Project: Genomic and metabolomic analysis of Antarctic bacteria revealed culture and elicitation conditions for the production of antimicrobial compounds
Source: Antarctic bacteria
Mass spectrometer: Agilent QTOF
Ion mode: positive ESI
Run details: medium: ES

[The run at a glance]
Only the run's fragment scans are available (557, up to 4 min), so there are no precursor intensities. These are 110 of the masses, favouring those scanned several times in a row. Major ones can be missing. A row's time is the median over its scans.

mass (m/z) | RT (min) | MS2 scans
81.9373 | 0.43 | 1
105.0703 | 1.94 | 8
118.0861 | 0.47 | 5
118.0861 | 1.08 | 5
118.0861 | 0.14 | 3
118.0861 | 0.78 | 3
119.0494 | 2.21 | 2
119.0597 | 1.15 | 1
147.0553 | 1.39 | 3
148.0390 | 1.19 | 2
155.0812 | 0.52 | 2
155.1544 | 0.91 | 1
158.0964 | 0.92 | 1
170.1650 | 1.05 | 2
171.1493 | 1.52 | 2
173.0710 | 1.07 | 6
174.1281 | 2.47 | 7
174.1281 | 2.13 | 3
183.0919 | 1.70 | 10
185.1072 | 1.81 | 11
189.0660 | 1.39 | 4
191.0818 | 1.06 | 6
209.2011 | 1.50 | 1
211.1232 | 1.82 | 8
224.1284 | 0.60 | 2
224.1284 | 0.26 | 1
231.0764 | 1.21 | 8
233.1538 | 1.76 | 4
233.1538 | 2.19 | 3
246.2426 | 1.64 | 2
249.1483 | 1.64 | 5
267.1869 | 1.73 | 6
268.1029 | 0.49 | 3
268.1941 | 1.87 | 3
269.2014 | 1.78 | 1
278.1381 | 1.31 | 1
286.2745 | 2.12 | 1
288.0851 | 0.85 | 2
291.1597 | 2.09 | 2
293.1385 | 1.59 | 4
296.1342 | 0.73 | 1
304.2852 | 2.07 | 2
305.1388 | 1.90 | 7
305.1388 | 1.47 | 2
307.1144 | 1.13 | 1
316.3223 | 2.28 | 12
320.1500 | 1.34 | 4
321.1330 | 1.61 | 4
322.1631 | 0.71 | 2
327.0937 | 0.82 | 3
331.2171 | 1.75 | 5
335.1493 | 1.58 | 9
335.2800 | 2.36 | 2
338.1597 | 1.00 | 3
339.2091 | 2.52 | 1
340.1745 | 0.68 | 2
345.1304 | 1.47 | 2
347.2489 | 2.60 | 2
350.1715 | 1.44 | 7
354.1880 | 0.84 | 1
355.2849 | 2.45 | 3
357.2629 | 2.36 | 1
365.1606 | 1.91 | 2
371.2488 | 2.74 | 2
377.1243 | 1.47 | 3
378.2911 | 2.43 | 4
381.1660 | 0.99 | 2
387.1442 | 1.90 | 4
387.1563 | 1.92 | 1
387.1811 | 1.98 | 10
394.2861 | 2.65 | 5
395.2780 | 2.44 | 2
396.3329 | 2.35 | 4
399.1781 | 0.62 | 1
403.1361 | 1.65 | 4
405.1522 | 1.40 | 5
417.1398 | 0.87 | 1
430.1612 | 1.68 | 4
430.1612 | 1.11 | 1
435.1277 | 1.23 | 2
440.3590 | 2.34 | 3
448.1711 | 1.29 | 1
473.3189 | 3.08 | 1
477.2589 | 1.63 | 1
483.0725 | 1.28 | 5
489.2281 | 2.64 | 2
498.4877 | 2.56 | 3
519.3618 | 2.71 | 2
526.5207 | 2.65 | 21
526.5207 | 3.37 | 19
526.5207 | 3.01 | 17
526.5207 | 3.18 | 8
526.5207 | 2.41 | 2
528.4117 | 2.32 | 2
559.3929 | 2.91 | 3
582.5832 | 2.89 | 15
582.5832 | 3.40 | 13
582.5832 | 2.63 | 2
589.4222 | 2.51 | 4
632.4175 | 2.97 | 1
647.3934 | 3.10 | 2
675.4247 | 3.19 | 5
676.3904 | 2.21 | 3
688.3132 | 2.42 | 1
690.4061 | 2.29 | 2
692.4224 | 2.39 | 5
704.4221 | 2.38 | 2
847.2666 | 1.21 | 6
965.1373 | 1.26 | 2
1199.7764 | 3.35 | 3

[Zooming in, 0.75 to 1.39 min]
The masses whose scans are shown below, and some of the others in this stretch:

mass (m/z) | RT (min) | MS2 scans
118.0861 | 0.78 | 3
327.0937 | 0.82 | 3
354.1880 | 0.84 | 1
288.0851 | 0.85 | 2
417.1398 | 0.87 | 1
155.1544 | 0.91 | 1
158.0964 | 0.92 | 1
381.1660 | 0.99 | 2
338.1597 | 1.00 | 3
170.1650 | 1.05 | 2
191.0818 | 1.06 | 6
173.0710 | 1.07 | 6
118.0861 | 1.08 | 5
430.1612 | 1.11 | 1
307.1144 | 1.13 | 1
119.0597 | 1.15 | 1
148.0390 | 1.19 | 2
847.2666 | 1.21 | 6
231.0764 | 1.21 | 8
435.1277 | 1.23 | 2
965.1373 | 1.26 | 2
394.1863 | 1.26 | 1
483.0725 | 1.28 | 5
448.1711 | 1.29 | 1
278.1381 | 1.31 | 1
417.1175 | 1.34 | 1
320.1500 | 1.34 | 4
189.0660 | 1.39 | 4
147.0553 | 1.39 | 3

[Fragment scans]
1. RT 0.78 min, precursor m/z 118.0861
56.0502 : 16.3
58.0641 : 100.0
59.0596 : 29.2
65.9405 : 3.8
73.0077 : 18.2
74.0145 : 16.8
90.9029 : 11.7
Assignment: The ion is C5H12NO2+. Estimated probability 0.91.
Assigned peaks: m/z 56.0502 C3H6N+ (C2H6O2 lost); m/z 58.0641 C3H8N+ (C2H4O2 lost)

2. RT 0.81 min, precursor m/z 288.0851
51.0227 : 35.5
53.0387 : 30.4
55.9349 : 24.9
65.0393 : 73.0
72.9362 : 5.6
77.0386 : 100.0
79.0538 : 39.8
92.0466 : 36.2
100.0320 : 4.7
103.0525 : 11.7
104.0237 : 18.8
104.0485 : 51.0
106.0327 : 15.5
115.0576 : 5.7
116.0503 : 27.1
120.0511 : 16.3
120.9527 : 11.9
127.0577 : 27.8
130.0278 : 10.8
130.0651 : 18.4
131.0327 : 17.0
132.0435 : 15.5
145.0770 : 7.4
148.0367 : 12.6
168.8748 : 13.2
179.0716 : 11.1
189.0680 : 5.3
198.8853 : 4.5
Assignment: C15H14NO5+; most likely C15H13NO5 as [M+H]+. No structure assigned. Estimated probability 0.81.
Assigned peaks: m/z 51.0227 C4H3+; m/z 53.0387 C4H5+; m/z 65.0393 C5H5+; m/z 77.0386 C6H5+; m/z 79.0538 C6H7+; m/z 103.0525 C8H7+; m/z 104.0485 C7H6N+; m/z 116.0503 C8H6N+; m/z 130.0651 C9H8N+; m/z 131.0327 C5H7O4+; m/z 132.0435 C8H6NO+

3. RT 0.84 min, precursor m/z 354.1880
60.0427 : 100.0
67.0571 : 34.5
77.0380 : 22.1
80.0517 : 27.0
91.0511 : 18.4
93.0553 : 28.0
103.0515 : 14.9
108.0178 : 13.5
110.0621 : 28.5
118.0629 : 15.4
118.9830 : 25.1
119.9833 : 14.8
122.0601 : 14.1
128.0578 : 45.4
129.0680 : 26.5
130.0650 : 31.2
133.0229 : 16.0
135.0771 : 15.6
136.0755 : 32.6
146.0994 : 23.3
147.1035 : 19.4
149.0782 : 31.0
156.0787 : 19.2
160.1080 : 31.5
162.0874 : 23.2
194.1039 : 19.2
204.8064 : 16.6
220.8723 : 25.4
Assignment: Low-mass fragments fit 130.0650 C9H8N+, 60.0427 C2H6NO+.

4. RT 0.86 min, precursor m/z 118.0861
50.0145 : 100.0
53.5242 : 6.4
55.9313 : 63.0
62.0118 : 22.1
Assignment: The ion is C5H12NO2+. Estimated probability 0.95.

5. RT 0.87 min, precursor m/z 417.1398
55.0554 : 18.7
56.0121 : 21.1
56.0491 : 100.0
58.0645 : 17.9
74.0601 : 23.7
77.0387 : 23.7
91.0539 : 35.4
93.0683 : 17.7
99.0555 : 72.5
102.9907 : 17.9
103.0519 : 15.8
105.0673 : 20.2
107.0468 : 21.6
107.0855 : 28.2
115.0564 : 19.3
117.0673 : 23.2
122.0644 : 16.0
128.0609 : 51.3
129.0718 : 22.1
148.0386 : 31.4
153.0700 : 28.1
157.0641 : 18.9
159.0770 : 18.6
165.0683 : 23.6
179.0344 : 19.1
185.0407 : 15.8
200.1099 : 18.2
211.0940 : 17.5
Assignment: Low-mass fragments fit 107.0855 C8H11+, 99.0555 C4H7N2O+, 77.0387 C6H5+, 74.0601 C3H8NO+, 58.0645 C3H8N+, 56.0491 C3H6N+, 56.0121 C2H2NO+, 55.0554 C4H7+.

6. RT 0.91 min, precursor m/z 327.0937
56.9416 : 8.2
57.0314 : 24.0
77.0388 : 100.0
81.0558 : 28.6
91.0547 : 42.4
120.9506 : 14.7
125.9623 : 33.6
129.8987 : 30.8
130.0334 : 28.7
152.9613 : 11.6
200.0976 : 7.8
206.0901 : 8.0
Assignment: Low-mass fragments fit 91.0547 C7H7+, 77.0388 C6H5+.

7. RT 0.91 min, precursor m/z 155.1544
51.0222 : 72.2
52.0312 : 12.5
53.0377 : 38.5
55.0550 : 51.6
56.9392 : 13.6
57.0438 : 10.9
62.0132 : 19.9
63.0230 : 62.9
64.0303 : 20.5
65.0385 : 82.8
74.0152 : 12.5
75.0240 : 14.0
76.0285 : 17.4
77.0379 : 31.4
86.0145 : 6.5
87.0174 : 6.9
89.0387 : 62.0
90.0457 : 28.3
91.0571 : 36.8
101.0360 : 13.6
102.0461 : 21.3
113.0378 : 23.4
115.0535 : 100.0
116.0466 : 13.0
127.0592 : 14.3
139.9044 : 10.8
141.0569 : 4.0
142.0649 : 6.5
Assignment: Best ion formula, uncertain: C9H19N2+.

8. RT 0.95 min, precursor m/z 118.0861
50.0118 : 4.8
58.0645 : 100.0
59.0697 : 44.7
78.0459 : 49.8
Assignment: The ion is C5H12NO2+. Estimated probability 1.00.
Assigned peaks: m/z 58.0645 C3H8N+ (C2H4O2 lost)

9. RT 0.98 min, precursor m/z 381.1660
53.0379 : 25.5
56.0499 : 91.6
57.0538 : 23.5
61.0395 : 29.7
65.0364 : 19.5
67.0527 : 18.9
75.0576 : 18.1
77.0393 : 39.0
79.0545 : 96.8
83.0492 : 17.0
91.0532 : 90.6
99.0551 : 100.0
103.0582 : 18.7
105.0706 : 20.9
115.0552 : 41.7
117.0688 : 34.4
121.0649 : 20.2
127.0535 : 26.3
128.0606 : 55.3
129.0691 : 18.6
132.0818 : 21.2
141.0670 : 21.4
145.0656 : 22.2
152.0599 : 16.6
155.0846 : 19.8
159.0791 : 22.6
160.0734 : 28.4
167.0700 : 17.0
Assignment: Low-mass fragments fit 99.0551 C4H7N2O+, 79.0545 C6H7+, 56.0499 C3H6N+.

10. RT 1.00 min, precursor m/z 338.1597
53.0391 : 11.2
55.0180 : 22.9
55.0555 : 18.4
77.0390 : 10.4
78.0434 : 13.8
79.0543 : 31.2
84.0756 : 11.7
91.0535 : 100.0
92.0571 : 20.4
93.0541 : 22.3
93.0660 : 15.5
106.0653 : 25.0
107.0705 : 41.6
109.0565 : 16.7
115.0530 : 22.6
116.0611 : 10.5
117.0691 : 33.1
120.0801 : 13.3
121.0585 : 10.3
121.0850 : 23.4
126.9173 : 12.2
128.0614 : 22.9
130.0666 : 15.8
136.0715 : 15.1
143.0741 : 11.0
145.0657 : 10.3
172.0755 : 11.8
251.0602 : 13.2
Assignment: Best ion formula, uncertain: C17H24NO6+. This scan alone may not settle the call. Estimated probability 0.78.
Assigned peaks: m/z 53.0391 C4H5+; m/z 55.0180 C3H3O+; m/z 55.0555 C4H7+; m/z 77.0390 C6H5+; m/z 79.0543 C6H7+; m/z 91.0535 C7H7+; m/z 93.0541 C3H9O3+; m/z 106.0653 C7H8N+; m/z 107.0705 C4H11O3+; m/z 115.0530 C9H7+; m/z 117.0691 C9H9+; m/z 120.0801 C8H10N+; m/z 121.0850 C5H13O3+; m/z 145.0657 C10H9O+; m/z 172.0755 C11H10NO+

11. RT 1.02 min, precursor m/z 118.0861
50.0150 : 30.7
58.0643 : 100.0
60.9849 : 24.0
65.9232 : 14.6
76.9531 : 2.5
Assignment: The ion is C5H12NO2+. Estimated probability 0.92.
Assigned peaks: m/z 58.0643 C3H8N+ (C2H4O2 lost)

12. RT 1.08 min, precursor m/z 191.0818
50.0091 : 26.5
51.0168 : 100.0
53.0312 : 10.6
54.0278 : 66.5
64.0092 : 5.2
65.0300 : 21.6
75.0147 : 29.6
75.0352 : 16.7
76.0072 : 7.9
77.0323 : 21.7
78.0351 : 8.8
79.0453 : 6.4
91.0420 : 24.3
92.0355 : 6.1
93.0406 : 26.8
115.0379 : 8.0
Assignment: The ion is C10H11N2O2+. This scan alone may not settle the call. Much of the strong signal is not assigned to this ion.

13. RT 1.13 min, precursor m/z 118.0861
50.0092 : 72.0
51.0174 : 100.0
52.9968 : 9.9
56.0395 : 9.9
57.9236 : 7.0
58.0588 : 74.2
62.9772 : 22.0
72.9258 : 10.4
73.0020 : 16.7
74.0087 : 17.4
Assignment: The ion is C5H12NO2+. This scan alone may not settle the call. Much of the strong signal is not assigned to this ion.

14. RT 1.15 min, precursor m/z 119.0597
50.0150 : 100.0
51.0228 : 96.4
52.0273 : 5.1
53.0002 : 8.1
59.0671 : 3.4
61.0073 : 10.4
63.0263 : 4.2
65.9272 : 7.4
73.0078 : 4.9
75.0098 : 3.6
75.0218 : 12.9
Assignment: C7H7N2+; most likely C7H6N2 as [M+H]+. No structure assigned. Estimated probability 0.84.
Assigned peaks: m/z 51.0228 C4H3+ (C3H4N2 lost)

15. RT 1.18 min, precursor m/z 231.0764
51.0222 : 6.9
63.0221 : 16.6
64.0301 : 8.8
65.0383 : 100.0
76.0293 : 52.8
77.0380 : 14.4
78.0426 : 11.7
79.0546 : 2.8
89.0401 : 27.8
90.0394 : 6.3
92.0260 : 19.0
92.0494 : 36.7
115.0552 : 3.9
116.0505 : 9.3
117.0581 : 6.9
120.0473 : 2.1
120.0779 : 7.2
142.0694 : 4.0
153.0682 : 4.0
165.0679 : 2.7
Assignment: Best ion formula, uncertain: C12H11N2O3+. Estimated probability 0.65.
Assigned peaks: m/z 51.0222 C4H3+; m/z 63.0221 C5H3+; m/z 65.0383 C5H5+; m/z 77.0380 C6H5+; m/z 92.0494 C6H6N+; m/z 116.0505 C8H6N+

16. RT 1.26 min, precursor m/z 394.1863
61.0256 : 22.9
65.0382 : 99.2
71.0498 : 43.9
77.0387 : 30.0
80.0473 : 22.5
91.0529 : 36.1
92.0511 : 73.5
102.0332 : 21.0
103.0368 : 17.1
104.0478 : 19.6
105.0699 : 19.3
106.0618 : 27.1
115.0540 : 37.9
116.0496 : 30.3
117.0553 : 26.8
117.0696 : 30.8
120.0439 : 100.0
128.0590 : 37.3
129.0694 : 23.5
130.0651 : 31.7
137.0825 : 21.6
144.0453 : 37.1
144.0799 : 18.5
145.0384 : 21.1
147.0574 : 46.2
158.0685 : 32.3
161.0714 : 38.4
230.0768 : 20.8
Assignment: Low-mass fragments fit 130.0651 C9H8N+, 117.0696 C9H9+, 116.0496 C8H6N+, 115.0540 C9H7+, 105.0699 C8H9+, 77.0387 C6H5+.

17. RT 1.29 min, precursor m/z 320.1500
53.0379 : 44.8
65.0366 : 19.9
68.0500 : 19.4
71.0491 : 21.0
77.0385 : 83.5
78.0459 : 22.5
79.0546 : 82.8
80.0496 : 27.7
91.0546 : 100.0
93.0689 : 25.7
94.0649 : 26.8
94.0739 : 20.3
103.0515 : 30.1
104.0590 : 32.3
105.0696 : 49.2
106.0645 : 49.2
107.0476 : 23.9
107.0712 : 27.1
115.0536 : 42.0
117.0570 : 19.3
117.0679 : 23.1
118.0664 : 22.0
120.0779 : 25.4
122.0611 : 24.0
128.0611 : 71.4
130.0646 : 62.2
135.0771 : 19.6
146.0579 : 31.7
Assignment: Candidate ion formulas, none certain: C17H22NO5+, score 0.30. Low-mass fragments fit 105.0696 C8H9+, 94.0649 C6H8N+, 91.0546 C7H7+, 80.0496 C5H6N+, 79.0546 C6H7+, 77.0385 C6H5+, 68.0500 C4H6N+.

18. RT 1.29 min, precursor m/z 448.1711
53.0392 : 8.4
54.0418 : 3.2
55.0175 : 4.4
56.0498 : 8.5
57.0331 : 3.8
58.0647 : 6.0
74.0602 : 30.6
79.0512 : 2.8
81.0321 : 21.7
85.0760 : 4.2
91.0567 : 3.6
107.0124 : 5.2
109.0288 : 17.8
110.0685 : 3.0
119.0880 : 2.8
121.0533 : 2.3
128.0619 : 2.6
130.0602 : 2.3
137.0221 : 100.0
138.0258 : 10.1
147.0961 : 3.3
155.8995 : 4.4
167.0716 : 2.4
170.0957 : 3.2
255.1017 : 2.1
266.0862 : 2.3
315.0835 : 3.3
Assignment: Candidate ion formulas, none certain: C22H30N3O3S2+, score 0.12. Low-mass fragments fit 74.0602 C3H8NO+, 58.0647 C3H8N+, 56.0498 C3H6N+, 53.0392 C4H5+.

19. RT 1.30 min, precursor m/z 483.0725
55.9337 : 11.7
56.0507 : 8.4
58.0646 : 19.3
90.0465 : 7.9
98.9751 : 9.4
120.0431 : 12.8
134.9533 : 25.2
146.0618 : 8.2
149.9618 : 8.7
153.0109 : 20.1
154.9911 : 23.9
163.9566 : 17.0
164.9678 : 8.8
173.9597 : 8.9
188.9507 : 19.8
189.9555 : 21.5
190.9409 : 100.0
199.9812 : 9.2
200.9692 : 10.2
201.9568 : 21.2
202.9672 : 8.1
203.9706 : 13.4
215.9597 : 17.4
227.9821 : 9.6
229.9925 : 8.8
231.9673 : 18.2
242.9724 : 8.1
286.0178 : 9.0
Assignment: Likely inorganic or metal-containing ion. This scan alone may not settle the call. Estimated probability 0.78.

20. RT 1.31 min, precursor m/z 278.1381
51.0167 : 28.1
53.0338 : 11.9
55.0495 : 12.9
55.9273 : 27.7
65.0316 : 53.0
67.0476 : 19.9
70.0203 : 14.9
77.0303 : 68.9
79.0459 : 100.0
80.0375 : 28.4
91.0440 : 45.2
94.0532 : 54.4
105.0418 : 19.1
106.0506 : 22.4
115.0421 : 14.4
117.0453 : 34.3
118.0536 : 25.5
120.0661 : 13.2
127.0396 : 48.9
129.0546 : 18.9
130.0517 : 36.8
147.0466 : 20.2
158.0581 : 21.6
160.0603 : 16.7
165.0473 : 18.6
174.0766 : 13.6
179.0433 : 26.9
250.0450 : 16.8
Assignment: The ion is C15H20NO4+. This scan alone may not settle the call. Much of the strong signal is not assigned to this ion.

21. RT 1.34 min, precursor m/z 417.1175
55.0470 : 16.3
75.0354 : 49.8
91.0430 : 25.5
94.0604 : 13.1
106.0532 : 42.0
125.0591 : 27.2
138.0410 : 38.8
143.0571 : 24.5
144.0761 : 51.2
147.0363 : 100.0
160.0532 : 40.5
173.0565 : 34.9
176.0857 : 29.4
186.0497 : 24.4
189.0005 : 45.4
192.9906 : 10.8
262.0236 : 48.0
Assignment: Candidate ion formulas, none certain: C20H19F2N4O2S+, score 0.85. If right, neutral C20H18F2N4O2S, [M+H]+. Under C20H19F2N4O2S+: assigned product ions: 262.0236 C12H6F2N3S+, 173.0565 C4H11F2N2OS+, 160.0532 C5H10N3OS+, 144.0761 C5H10N3O2+, 143.0571 C4H7N4O2+, 125.0591 C7H9O2+, 75.0354 C2H4FN2+.

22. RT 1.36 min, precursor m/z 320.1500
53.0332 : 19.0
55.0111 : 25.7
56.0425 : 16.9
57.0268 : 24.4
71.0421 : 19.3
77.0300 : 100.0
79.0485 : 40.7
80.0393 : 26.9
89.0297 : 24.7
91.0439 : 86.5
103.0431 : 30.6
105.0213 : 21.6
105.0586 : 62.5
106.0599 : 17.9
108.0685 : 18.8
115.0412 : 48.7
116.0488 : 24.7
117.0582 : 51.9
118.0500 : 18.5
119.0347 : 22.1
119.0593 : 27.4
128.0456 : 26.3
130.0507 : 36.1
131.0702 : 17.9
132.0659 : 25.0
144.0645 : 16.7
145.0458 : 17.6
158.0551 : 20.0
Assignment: The ion is C17H22NO5+. This scan alone may not settle the call. Much of the strong signal is not assigned to this ion.

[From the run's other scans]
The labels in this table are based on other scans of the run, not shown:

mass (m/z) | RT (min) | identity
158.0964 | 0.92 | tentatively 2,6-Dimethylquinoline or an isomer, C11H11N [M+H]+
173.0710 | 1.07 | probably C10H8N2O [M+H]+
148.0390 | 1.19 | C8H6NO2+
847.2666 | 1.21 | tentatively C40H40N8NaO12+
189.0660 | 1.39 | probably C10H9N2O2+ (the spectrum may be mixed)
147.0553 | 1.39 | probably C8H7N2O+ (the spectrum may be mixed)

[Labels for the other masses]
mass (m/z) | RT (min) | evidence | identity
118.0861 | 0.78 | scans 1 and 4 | C5H12NO2+
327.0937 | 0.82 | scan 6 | unknown
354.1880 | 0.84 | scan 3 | unknown
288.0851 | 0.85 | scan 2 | probably C15H13NO5 [M+H]+
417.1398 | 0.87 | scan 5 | unknown
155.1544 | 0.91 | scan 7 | tentatively C9H19N2+
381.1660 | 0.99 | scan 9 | unknown
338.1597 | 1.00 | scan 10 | tentatively C17H24NO6+
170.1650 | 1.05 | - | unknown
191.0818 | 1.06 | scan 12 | probably C10H11N2O2+ (the spectrum may be mixed)
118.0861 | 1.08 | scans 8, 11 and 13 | C5H12NO2+
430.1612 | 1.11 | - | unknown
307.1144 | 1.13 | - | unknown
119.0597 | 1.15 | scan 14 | probably C7H6N2 [M+H]+
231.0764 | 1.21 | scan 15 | tentatively C12H11N2O3+
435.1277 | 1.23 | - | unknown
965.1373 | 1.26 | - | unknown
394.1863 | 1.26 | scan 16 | unknown
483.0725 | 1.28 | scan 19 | probably an inorganic or metal-containing ion
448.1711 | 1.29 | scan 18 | unknown
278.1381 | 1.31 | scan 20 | probably C15H20NO4+ (the spectrum may be mixed)
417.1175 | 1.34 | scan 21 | unknown
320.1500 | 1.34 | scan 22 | probably C17H22NO5+ (the spectrum may be mixed)